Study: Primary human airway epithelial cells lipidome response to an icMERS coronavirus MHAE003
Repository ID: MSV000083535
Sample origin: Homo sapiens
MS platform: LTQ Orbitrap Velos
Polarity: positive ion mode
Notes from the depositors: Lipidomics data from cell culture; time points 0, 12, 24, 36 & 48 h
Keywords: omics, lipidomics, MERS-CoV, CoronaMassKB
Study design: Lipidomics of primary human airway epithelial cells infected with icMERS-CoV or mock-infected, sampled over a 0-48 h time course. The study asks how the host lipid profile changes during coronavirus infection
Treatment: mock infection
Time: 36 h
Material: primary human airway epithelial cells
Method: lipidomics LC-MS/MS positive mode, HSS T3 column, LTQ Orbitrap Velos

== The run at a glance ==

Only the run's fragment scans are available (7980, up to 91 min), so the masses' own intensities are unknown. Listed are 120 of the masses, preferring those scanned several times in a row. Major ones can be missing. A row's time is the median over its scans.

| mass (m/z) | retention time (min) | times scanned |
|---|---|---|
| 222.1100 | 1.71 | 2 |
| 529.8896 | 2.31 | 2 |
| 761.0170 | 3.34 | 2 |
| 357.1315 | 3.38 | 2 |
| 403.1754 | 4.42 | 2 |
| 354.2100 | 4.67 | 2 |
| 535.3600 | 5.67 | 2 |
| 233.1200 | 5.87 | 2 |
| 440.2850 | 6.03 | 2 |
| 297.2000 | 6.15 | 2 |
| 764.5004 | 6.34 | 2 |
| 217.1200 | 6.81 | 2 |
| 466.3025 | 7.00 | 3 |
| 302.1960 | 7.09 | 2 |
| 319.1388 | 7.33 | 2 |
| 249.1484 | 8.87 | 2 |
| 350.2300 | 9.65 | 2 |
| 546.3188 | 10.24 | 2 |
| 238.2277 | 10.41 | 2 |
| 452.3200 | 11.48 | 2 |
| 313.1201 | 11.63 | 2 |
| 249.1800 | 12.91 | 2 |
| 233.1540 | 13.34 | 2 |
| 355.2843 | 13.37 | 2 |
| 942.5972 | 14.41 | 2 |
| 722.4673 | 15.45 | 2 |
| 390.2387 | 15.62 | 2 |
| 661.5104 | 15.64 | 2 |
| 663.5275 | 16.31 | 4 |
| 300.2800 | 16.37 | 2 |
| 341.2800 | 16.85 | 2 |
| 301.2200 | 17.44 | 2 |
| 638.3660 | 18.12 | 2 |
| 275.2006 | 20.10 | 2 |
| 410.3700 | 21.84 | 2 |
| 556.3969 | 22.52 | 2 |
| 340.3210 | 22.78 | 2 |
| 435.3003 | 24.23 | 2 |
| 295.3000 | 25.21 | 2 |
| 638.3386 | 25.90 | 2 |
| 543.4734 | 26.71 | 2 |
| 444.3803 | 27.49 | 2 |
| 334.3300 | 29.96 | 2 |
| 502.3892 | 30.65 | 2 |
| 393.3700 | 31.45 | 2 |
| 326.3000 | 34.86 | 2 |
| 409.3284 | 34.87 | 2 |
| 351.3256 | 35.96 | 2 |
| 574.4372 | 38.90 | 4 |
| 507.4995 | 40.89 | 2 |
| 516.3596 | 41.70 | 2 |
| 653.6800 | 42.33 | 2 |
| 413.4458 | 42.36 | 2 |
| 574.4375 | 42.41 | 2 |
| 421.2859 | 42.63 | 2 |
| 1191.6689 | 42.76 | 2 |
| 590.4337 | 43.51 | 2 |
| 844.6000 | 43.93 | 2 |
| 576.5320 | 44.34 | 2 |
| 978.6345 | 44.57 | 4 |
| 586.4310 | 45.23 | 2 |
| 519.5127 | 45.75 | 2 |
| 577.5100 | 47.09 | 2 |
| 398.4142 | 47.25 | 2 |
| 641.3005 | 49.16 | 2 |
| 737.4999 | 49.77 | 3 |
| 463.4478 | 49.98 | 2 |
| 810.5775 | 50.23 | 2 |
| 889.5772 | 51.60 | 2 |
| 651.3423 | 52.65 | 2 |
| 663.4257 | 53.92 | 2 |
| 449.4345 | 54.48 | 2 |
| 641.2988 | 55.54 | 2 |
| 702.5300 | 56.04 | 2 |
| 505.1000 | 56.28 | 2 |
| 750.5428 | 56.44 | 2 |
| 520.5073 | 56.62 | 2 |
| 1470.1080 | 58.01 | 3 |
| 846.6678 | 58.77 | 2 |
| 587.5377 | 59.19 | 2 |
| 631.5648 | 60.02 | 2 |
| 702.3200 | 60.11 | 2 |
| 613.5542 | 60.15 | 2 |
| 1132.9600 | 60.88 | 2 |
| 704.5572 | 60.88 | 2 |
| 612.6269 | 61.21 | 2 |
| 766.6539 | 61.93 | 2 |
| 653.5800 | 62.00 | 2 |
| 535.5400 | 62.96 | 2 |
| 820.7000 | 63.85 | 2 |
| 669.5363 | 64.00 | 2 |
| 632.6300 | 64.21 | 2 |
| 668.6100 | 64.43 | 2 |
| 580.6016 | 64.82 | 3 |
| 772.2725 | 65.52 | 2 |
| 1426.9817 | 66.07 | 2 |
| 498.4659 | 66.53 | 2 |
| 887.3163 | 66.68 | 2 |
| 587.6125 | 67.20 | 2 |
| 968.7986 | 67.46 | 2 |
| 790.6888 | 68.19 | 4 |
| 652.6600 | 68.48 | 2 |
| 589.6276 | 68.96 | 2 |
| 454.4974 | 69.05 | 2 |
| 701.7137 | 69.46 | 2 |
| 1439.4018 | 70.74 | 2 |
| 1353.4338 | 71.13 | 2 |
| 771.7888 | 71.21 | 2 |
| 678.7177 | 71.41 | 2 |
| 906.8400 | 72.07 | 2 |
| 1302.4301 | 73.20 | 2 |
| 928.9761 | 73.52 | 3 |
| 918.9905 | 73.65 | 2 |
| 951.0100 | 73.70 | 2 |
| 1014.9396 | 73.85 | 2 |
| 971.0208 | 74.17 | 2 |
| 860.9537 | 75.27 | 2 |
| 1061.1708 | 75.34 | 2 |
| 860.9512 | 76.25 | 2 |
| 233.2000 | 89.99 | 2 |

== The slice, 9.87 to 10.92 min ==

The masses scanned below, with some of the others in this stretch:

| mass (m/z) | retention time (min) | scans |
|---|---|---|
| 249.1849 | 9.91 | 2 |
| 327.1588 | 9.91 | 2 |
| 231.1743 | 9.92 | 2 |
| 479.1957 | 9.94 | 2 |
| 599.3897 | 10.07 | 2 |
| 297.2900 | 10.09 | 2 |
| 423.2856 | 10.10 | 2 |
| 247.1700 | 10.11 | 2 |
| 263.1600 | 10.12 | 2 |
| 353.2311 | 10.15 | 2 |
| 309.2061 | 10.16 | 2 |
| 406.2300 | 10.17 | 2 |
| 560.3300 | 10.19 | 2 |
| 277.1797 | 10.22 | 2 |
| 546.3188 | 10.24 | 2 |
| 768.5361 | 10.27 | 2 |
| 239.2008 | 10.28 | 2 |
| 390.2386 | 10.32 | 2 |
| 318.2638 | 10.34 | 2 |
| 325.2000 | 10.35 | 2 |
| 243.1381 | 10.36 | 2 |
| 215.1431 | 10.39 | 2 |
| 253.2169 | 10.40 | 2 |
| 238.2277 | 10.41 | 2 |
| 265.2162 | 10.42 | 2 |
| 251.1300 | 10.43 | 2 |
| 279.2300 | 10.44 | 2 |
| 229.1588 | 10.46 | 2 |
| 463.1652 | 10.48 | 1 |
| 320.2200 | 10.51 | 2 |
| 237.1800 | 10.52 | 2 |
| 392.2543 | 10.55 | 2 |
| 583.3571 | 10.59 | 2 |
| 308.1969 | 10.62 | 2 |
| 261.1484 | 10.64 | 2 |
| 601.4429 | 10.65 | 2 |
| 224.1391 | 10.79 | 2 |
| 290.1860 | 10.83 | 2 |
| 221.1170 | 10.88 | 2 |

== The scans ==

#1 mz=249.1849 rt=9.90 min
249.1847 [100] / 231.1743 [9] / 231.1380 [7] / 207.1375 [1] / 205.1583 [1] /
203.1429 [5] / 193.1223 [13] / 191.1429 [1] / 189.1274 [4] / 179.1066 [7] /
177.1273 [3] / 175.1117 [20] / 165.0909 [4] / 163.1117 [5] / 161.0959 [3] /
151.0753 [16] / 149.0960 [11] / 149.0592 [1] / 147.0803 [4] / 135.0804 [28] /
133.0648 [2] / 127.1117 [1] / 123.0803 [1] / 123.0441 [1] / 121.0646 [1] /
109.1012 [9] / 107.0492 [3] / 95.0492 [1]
Ion formula C16H25O2+; adduct and structure open. (p = 1.00)

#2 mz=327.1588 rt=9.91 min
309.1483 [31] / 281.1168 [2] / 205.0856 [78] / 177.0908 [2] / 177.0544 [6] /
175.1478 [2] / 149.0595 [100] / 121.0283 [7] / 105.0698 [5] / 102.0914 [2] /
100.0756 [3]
Ion formula C20H23O4+; adduct and structure open. (p = 1.00)

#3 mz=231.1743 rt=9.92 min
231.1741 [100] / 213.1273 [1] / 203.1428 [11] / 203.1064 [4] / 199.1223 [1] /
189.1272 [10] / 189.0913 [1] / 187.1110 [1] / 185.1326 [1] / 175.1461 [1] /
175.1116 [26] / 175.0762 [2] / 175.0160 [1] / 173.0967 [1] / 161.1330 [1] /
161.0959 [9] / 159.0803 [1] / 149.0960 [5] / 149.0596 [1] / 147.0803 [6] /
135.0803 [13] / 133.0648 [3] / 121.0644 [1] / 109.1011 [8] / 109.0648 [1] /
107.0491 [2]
Ion formula C16H23O+; adduct and structure open. (p = 0.99)

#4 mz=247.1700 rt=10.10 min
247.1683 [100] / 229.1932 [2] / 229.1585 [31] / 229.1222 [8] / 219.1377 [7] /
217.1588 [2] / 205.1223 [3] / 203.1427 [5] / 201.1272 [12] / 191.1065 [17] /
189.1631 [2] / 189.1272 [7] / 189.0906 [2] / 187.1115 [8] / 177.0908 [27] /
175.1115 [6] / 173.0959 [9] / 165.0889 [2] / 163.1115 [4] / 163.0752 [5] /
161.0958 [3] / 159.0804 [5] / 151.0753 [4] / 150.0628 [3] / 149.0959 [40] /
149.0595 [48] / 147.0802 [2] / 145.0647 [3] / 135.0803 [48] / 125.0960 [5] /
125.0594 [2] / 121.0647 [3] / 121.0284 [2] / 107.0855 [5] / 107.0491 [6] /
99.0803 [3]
Ion formula C16H23O2+; adduct and structure open. (p = 1.00)

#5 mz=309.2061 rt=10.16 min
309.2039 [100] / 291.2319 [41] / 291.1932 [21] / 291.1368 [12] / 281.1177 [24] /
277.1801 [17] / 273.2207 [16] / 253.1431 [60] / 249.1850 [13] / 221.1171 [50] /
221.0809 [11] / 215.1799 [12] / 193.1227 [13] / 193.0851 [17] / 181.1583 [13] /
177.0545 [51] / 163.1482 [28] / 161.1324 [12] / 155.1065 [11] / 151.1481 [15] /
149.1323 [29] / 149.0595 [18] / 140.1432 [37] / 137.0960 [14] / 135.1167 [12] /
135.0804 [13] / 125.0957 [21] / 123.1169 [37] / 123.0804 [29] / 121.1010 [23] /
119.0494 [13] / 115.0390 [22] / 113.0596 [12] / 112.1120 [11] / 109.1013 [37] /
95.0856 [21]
Ion formula C18H29O4+; adduct and structure open. (p = 0.93)

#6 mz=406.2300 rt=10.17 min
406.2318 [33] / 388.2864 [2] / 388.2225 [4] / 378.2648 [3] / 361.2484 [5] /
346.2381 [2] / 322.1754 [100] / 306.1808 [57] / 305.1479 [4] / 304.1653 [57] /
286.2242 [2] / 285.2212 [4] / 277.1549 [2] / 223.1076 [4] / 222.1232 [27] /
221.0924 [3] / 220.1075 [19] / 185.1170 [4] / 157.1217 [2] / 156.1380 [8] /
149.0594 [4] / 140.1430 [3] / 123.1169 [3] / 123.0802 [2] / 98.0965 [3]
Ion C21H32N3O5+, likely [M+H]+ of C21H31N3O5; structure open. (p = 0.90)

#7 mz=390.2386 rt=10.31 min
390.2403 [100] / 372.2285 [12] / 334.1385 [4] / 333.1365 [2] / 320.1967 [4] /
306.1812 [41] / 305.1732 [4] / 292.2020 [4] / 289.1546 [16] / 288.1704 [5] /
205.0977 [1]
Ion C21H32N3O4+, likely [M+H]+ of C21H31N3O4; structure open. (p = 0.93)

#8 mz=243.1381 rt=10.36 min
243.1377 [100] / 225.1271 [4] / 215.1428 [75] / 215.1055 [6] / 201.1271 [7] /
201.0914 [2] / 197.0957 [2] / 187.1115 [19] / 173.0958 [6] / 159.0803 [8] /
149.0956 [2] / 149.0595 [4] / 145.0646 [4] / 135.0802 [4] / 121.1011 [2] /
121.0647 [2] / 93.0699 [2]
Ion formula C16H19O2+; adduct and structure open. (p = 0.92)

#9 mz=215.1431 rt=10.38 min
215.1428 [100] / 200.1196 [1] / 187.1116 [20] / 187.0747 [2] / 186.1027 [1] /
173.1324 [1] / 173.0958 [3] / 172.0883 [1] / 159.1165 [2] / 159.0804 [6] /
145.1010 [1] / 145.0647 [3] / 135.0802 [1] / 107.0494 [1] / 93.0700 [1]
Ion formula C15H19O+; adduct and structure open. (p = 1.00)

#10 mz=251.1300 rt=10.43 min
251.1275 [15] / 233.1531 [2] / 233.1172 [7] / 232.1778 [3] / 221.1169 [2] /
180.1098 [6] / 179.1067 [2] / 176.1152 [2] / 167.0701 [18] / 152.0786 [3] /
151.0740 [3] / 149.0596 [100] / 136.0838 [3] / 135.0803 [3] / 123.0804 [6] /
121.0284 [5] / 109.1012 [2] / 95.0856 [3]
Ion C14H19O4+, likely [M+H]+ of C14H18O4; structure open. (p = 0.72)

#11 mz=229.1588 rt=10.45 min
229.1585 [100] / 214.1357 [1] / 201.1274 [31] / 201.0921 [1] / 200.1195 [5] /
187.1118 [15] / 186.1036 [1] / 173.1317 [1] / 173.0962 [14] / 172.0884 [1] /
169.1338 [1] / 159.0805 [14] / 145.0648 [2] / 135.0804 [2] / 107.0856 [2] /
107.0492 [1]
Ion formula C16H21O+; adduct and structure open. (p = 0.99)

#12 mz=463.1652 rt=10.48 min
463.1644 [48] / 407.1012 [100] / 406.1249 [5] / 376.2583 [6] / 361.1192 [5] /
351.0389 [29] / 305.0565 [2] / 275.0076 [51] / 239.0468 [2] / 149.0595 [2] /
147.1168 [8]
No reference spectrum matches. Formula: undetermined. Losses from the precursor: C4H8 to 407.1012. By mass alone: 147.1168 C11H15+.

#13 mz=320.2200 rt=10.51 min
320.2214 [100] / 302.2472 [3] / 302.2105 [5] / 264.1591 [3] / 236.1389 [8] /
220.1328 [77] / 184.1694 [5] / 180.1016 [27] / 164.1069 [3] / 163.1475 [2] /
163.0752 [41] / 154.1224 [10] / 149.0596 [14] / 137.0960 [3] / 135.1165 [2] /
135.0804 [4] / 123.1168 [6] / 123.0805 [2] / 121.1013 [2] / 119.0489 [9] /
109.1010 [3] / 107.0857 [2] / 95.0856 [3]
Ion C19H30NO3+, likely [M+H]+ of C19H29NO3; structure open. (p = 0.93).
Possible structures for C19H29NO3 [M+H]+ (probability):
- 15% Cc1ccc(C(=O)OCCN2C(C)(C)CC(O)CC2(C)C)cc1 (in silico)
- 85% none of these

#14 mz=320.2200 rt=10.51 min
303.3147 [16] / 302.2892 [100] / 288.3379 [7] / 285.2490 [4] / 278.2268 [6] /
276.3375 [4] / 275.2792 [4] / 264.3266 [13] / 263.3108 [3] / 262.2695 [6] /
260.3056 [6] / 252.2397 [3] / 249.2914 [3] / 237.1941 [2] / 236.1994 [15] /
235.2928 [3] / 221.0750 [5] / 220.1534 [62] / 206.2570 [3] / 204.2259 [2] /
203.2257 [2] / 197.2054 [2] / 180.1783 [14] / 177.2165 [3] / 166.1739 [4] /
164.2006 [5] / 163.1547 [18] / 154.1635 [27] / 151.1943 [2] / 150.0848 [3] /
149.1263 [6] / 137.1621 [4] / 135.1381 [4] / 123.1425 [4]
Ion formula C19H30NO3+; adduct and structure open. This scan alone may not settle the call. Some main peaks are unassigned, so the spectrum may be mixed.

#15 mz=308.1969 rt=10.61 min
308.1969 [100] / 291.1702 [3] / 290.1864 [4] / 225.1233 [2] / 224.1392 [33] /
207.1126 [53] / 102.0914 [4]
Ion formula C16H26N3O3+; adduct and structure open. (p = 1.00)

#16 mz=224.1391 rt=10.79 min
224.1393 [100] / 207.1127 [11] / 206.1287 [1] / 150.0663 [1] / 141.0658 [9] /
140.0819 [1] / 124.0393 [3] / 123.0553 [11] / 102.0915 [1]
Ion C11H18N3O2+, likely [M+H]+ of C11H17N3O2; structure open. (p = 0.92)

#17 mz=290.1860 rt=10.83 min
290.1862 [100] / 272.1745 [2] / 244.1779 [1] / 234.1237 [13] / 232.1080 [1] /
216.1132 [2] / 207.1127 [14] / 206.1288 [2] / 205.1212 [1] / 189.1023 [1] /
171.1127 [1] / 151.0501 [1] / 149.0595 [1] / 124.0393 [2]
Ion C16H24N3O2+, likely [M+H]+ of C16H23N3O2; structure open. (p = 0.77)

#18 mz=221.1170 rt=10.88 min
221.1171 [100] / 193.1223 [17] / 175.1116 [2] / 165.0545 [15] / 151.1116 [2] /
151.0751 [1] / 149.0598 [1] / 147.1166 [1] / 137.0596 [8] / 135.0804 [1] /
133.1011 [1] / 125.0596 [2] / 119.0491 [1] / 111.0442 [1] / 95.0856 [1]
Ion formula C13H17O3+; adduct and structure open. (p = 1.00)

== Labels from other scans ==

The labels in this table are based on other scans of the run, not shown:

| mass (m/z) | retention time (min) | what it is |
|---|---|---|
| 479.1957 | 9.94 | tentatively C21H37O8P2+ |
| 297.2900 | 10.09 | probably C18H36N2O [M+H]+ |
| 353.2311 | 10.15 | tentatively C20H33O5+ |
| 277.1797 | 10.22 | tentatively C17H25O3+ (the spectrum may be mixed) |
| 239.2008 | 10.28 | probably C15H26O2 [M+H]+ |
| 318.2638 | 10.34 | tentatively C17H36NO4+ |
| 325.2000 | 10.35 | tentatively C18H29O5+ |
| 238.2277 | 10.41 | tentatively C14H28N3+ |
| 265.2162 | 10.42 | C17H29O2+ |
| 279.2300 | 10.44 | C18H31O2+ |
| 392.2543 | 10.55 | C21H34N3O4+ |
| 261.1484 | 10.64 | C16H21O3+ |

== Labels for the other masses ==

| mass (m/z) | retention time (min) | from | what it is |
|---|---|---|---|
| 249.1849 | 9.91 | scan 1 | C16H25O2+ |
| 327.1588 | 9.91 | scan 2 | C20H23O4+ |
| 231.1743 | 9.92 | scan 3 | C16H23O+ |
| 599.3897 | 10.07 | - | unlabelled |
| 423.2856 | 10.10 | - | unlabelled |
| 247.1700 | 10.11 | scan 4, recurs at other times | C16H23O2+ (perhaps background, or a peak's tail) |
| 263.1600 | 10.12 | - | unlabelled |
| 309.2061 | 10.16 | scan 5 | C18H29O4+ |
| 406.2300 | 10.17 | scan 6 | probably C21H31N3O5 [M+H]+ |
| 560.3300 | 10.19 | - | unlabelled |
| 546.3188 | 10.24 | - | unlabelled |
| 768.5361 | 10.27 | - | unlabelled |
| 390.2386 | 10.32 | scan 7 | probably C21H31N3O4 [M+H]+ |
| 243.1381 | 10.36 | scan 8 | C16H19O2+ |
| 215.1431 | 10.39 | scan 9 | C15H19O+ |
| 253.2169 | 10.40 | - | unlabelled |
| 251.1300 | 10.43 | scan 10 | probably C14H18O4 [M+H]+ |
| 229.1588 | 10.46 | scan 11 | C16H21O+ |
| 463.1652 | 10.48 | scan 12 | unlabelled |
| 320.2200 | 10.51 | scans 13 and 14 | probably C19H29NO3 [M+H]+ |
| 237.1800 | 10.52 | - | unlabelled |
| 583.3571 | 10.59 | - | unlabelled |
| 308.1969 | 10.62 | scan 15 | C16H26N3O3+ |
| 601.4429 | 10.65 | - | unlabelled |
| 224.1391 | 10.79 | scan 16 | probably C11H17N3O2 [M+H]+ |
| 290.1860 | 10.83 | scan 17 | probably C16H23N3O2 [M+H]+ |
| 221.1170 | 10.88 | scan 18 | C13H17O3+ |